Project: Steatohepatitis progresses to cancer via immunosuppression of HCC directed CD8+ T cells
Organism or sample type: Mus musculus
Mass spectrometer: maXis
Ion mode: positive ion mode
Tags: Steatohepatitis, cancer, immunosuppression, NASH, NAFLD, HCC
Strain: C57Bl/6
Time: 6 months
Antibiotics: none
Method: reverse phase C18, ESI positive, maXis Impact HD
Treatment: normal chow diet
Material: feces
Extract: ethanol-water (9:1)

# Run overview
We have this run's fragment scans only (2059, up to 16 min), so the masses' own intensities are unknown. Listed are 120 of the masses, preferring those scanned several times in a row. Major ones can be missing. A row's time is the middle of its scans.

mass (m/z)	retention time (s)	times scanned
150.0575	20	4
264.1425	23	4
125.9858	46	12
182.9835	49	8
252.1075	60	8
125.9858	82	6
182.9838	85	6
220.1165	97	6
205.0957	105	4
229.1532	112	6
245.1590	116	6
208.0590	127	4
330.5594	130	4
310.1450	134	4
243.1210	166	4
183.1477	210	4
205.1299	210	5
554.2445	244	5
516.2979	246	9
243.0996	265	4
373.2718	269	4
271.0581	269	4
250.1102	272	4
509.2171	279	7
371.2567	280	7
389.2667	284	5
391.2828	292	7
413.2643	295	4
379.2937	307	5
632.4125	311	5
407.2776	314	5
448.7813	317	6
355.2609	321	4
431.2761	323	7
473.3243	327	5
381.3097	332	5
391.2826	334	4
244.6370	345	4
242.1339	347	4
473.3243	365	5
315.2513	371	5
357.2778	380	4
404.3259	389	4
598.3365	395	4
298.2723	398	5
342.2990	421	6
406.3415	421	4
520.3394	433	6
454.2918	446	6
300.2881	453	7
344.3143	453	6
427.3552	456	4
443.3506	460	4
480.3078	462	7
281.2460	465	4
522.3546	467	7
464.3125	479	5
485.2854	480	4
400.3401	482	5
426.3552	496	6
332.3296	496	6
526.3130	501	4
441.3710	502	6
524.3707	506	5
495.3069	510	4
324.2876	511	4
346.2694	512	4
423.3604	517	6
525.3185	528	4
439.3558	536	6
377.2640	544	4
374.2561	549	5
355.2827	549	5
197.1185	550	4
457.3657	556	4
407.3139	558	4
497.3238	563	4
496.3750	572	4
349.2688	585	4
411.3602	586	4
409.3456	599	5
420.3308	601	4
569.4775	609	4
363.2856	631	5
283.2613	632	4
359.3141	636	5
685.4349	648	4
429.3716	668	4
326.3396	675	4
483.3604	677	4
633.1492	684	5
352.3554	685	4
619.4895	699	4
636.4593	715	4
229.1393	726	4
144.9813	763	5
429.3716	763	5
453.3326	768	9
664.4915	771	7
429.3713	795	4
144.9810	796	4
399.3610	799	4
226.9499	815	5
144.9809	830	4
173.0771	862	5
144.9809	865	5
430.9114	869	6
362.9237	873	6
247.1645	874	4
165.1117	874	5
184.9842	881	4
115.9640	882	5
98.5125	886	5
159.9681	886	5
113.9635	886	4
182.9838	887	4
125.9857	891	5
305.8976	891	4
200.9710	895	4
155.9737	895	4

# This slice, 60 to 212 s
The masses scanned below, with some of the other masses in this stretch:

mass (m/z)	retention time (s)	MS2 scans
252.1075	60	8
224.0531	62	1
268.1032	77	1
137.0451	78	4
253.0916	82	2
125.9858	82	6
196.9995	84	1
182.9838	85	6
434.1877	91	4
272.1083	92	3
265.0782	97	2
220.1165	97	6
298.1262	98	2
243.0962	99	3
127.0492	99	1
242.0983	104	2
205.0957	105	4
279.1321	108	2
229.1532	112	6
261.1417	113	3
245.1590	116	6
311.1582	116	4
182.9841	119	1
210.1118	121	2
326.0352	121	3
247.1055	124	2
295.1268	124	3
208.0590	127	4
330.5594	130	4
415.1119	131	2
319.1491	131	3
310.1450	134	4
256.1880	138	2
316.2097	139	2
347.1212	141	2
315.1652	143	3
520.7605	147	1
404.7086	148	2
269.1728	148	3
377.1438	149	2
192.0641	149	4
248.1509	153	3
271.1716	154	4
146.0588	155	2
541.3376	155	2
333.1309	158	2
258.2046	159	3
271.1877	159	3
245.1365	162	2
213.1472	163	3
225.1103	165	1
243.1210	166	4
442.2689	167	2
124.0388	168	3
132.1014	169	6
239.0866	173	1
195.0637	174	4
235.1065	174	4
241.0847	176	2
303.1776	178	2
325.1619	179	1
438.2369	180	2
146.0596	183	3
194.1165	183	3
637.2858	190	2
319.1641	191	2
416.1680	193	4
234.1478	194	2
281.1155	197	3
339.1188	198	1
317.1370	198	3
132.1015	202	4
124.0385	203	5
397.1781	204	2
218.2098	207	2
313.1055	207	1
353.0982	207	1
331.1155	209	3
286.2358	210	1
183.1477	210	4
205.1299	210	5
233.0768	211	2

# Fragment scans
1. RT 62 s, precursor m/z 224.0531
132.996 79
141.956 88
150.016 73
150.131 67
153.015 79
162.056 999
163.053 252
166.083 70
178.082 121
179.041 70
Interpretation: C10H10NO5+; most likely C10H9NO5 as [M+H]+. No structure assigned. A better scan would help confirm this.
Ranked candidates for C10H9NO5 [M+H]+: 0.29 2,3-dihydro-3,5-dihydroxy-2-oxo-3-indoleacetic acid, O=C(O)CC1(O)C(=O)Nc2ccc(O)cc21; 0.03 3-(2-carboxyethanimidoyl)-2-hydroxybenzoic acid, N=C(CC(=O)O)c1cccc(C(=O)O)c1O; 0.68 something else
Annotated peaks: 162.056 = C9H8NO2+

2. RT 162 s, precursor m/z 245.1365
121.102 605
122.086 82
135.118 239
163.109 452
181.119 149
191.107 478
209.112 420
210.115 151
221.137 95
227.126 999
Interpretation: Best ion formula, uncertain: C12H21O5+. A better scan would help confirm this.

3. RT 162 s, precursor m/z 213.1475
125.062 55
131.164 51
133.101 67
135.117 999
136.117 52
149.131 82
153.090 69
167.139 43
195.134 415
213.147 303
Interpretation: C12H21O3+; most likely C12H20O3 as [M+H]+. No structure assigned. A better scan would help confirm this.
Ranked candidates for C12H20O3 [M+H]+: 0.44 cucurbic acid, CCC=CCC1C(O)CCC1CC(=O)O; 0.04 CCC=CCC1CCC(O)C1CC(=O)O; 0.03 CCCCCC12OC(=O)CC1CCC2O; 0.49 something else
Annotated peaks: 133.101 = C10H13+; 135.117 = C10H15+; 213.147 = C12H21O3+ (precursor)

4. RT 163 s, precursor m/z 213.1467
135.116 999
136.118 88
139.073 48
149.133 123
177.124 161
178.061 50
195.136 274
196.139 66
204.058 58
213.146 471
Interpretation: C12H21O3+; most likely C12H20O3 as [M+H]+. No structure assigned. A better scan would help confirm this.
Ranked candidates for C12H20O3 [M+H]+: 0.44 cucurbic acid, CCC=CCC1C(O)CCC1CC(=O)O; 0.04 CCC=CCC1CCC(O)C1CC(=O)O; 0.03 CCCCCC12OC(=O)CC1CCC2O; 0.49 something else
Annotated peaks: 135.116 = C10H15+; 149.133 = C11H17+; 213.146 = C12H21O3+ (precursor)

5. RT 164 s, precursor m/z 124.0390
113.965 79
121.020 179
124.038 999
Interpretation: The ion is C6H6NO2+. A better scan would help confirm this.

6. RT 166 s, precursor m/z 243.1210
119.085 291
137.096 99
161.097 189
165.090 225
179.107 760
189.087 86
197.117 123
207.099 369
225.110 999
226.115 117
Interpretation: Best ion formula, uncertain: C12H19O5+. Another ion of the same compound would help confirm this.
Annotated peaks: 119.085 = C9H11+; 137.096 = C9H13O+; 161.097 = C11H13O+; 165.090 = C10H13O2+; 179.107 = C11H15O2+; 197.117 = C11H17O3+

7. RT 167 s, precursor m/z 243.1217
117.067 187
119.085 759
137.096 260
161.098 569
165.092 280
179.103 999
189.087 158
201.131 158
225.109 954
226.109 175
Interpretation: The ion is C12H19O5+. Much of the strong signal is not assigned to this ion.

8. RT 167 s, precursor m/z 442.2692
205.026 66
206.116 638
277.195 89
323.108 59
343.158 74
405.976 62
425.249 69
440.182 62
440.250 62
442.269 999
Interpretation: Best ion formula, uncertain: C25H36N3O4+.
Annotated peaks: 206.116 = C12H16NO2+; 277.195 = C21H25+; 442.269 = C25H36N3O4+ (precursor)

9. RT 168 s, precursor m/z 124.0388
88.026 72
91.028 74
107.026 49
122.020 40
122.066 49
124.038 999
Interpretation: Best ion formula, uncertain: C6H6NO2+.

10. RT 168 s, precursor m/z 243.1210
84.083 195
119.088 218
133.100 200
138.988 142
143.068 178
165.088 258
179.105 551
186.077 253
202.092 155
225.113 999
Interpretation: Mass differences fit CH2O2 + H2O to 179.105. Fragments with one fitting formula: 133.100 C10H13+.

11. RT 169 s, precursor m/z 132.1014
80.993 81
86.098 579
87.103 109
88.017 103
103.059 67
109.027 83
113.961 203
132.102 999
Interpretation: The ion is C6H14NO2+. A better scan would help confirm this.

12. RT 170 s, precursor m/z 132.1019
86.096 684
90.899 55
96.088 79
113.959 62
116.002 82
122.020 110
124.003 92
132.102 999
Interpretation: C6H14NO2+; most likely C6H13NO2 as [M+H]+. No structure assigned. A better scan would help confirm this.
Ranked candidates for C6H13NO2 [M+H]+: 0.12 Isoleucine, CCC(C)C(N)C(=O)O; 0.05 Leucine, CC(C)CC(N)C(=O)O; 0.03 3-aminopentan-3-yl formate, CCC(N)(CC)OC=O; 0.80 something else
Annotated peaks: 86.096 = C5H12N+; 132.102 = C6H14NO2+ (precursor)

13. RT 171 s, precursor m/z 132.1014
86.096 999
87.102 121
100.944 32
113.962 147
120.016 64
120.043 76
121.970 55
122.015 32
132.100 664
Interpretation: Mass differences fit CH2O2 to 86.096. Fragments with one fitting formula: 86.096 C5H12N+. Often a marker: 86.096 (leucine or isoleucine immonium); isomers are possible. Tentative formulas, best first: C6H14NO2+ 0.19.

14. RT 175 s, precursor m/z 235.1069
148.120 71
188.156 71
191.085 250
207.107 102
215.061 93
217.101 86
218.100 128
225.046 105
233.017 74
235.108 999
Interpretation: C12H15N2O3+; most likely C12H14N2O3 as [M+H]+. No structure assigned.

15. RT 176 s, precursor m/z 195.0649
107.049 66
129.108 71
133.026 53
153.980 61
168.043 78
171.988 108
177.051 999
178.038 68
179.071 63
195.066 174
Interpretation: Best ion formula, uncertain: C10H11O4+.

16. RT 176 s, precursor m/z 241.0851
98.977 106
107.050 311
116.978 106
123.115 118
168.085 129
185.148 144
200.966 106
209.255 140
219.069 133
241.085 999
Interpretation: Fragments with one fitting formula: 107.050 C7H7O+.

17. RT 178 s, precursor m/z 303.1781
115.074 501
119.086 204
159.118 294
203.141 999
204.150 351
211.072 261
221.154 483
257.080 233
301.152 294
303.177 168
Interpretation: Best ion formula, uncertain: C15H27O6+.

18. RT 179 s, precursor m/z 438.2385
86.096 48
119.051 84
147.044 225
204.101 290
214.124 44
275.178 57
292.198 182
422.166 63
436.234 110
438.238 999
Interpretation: [M+H]+ of C25H31N3O4, probably Dicoumaroyl Spermidine, O=C(C=Cc1ccc(O)cc1)NCCCCNCCCNC(=O)C=Cc1ccc(O)cc1.

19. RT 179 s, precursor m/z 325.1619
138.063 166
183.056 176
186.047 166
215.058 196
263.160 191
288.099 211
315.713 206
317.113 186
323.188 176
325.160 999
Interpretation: Best ion formula, uncertain: C15H26NaO6+. Another ion of the same compound would help confirm this. Much of the strong signal is not assigned to this ion.

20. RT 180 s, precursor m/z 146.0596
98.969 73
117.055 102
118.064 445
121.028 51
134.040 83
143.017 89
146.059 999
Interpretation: The ion is C9H8NO+. A better scan would help confirm this.

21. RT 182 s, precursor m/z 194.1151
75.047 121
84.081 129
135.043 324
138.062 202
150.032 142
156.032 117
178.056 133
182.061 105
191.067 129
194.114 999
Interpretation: Mass differences fit C3H9N to 135.043. Fragments with one fitting formula: 84.081 C5H10N+. Often a marker: 84.081 (lysine or pipecolate immonium); isomers are possible.

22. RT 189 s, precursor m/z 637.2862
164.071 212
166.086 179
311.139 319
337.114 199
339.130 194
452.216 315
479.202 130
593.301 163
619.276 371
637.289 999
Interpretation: C33H41N4O9+; most likely C33H40N4O9 as [M+H]+. No structure assigned. A better scan would help confirm this.
Annotated peaks: 164.071 = C9H10NO2+; 166.086 = C9H12NO2+; 311.139 = C18H19N2O3+; 337.114 = C14H17N4O6+; 339.130 = C14H19N4O6+; 452.216 = C25H30N3O5+; 479.202 = C23H31N2O9+; 619.276 = C33H39N4O8+; 637.289 = C33H41N4O9+ (precursor)

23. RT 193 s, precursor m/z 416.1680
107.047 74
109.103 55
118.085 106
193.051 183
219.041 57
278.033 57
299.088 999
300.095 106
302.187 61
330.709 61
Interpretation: Best ion formula, uncertain: C22H26NO7+. A better scan would help confirm this. Much of the strong signal is not assigned to this ion.

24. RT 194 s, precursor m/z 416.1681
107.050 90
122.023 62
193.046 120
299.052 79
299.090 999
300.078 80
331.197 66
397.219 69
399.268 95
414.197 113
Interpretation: Best ion formula, uncertain: C22H26NO7+. A better scan would help confirm this.
Annotated peaks: 107.050 = C7H7O+; 122.023 = C6H4NO2+; 299.090 = C17H15O5+

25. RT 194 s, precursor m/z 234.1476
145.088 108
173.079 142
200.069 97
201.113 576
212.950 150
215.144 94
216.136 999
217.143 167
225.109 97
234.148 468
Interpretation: The ion is C14H20NO2+.

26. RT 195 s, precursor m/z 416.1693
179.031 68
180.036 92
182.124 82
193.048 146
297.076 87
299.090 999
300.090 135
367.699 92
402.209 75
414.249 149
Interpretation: Best ion formula, uncertain: C22H26NO7+.
Annotated peaks: 297.076 = C17H13O5+; 299.090 = C17H15O5+

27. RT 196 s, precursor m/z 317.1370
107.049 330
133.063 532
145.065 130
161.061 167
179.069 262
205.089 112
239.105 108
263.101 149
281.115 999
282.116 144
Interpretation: The ion is C18H21O5+. A better scan would help confirm this.

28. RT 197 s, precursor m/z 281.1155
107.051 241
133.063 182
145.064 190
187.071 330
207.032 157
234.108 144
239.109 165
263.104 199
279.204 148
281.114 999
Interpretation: Unassigned.

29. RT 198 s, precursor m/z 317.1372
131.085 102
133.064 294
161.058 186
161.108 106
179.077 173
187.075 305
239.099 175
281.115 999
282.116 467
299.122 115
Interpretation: C18H21O5+; most likely C18H20O5 as [M+H]+. No structure assigned.

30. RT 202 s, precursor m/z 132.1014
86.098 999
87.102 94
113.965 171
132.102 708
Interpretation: Best ion formula, uncertain: C6H14NO2+. A better scan would help confirm this.

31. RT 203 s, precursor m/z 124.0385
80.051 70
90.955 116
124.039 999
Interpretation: Best ion formula, uncertain: C6H6NO2+. A better scan would help confirm this.

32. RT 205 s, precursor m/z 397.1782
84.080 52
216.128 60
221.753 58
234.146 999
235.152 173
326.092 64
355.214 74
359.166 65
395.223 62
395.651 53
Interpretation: Best ion formula, uncertain: C19H29N2O5S+. Class: Carboxylic acids and derivatives. A better scan would help confirm this.
Annotated peaks: 84.080 = C5H10N+

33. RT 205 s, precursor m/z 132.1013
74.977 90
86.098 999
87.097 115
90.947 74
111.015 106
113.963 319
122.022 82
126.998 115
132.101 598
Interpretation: The ion is C6H14NO2+. A better scan would help confirm this.

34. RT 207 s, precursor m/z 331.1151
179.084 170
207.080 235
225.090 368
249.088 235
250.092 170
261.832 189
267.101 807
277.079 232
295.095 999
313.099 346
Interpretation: Best ion formula, uncertain: C18H19O6+.

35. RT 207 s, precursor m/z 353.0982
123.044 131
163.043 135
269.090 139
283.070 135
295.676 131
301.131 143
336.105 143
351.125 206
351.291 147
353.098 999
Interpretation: Best ion formula, uncertain: C18H18NaO6+. Another ion of the same compound would help confirm this. Much of the strong signal is not assigned to this ion.

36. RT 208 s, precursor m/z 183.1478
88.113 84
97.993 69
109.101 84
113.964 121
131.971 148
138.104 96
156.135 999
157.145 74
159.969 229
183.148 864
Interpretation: C10H19N2O+; most likely C10H18N2O as [M+H]+. No structure assigned. Much of the strong signal is not assigned to this ion.

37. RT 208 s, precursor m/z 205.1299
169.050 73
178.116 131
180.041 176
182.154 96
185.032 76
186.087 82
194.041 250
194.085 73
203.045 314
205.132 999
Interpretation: Elutes with scan 36, and the two masses fit one molecule, C10H18N2O, as [M+H]+ there and [M+Na]+ here. So this ion is probably C10H18N2NaO+.

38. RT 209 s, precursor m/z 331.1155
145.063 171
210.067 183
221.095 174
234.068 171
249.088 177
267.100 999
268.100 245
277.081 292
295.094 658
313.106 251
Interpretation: C18H19O6+; most likely C18H18O6 as [M+H]+. No structure assigned.

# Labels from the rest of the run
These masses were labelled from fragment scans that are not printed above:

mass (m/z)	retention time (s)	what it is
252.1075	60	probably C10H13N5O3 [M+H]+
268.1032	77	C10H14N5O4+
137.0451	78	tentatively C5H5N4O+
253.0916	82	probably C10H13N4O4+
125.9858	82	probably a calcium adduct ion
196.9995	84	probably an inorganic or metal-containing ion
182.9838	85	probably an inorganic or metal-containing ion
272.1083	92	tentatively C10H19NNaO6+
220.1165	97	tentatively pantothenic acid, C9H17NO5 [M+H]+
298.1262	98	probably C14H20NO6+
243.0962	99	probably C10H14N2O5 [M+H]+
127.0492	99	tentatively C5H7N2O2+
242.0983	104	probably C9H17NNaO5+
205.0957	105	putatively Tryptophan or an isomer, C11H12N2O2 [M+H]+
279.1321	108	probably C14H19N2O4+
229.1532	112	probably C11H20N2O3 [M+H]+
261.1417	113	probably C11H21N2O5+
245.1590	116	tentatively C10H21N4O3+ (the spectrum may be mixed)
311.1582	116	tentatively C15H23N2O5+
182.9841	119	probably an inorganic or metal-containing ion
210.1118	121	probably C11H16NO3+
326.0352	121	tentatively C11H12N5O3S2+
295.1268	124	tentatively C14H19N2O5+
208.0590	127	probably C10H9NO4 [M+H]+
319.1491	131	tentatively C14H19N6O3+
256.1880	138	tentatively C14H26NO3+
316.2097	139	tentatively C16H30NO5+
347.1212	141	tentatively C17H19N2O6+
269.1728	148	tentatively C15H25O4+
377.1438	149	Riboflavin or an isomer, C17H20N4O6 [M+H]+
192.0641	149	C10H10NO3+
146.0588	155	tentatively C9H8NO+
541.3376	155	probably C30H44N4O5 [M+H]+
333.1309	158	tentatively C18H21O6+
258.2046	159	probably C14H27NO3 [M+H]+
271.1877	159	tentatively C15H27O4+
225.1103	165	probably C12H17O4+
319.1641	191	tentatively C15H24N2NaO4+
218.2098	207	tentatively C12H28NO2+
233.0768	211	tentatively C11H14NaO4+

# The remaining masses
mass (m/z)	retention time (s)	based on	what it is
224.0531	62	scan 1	probably C10H9NO5 [M+H]+
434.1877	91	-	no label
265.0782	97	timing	probably [M+Na]+ of the molecule that gives 243.0962 (C10H14N2O5)
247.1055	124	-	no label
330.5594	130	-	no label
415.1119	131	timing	probably [2M+H]+ of the molecule that gives 208.0590 (C10H9NO4)
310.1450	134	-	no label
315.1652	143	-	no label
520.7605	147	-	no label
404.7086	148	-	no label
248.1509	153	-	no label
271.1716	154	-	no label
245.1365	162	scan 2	tentatively C12H21O5+
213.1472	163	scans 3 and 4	probably C12H20O3 [M+H]+
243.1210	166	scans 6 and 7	tentatively C12H19O5+
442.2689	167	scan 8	tentatively C25H36N3O4+
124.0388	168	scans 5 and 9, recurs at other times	probably C6H6NO2+ (perhaps background, or a peak's tail)
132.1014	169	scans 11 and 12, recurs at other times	probably C6H13NO2 [M+H]+ (perhaps background, or a peak's tail)
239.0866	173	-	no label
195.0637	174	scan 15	tentatively C10H11O4+
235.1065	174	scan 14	probably C12H14N2O3 [M+H]+
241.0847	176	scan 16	no label
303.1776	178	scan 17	tentatively C15H27O6+
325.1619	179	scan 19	tentatively C15H26NaO6+ (the spectrum may be mixed)
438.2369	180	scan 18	likely Dicoumaroyl Spermidine, C25H31N3O4 [M+H]+
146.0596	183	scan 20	probably C9H8NO+
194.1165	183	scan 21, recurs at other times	no label (perhaps background, or a peak's tail)
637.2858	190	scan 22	probably C33H40N4O9 [M+H]+
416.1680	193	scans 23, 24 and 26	tentatively C22H26NO7+ (the spectrum may be mixed)
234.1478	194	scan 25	probably C14H20NO2+
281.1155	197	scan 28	no label
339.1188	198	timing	probably [M+Na]+ of the molecule that gives 317.1370 (C18H20O5)
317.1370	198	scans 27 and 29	probably C18H20O5 [M+H]+
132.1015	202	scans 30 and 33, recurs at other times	tentatively C6H14NO2+ (perhaps background, or a peak's tail)
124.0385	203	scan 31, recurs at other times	tentatively C6H6NO2+ (perhaps background, or a peak's tail)
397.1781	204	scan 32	tentatively C19H29N2O5S+
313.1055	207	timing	probably [M+H-H2O]+ of the molecule that gives 331.1155 (C18H18O6)
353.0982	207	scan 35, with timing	probably [M+Na]+ of the molecule that gives 331.1155 (C18H18O6)
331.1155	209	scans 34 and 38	probably C18H18O6 [M+H]+
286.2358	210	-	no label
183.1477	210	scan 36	probably C10H18N2O [M+H]+ (the spectrum may be mixed)
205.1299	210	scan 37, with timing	probably [M+Na]+ of the molecule that gives 183.1477 (C10H18N2O)

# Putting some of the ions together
- At 99 s, 2 masses probably come from one molecule, C10H14N2O5: 243.0962 [M+H]+ and 265.0782 [M+Na]+.
- At 127 s, 2 masses probably come from one molecule, C10H9NO4: 208.0590 [M+H]+ and 415.1119 [2M+H]+.
- At 198 s, 2 masses probably come from one molecule, C18H20O5: 317.1370 [M+H]+ and 339.1188 [M+Na]+.
- At 209 s, 3 masses probably come from one molecule, C18H18O6: 331.1155 [M+H]+, 353.0982 [M+Na]+ and 313.1055 [M+H-H2O]+.
- At 210 s, 2 masses probably come from one molecule, C10H18N2O: 183.1477 [M+H]+ and 205.1299 [M+Na]+.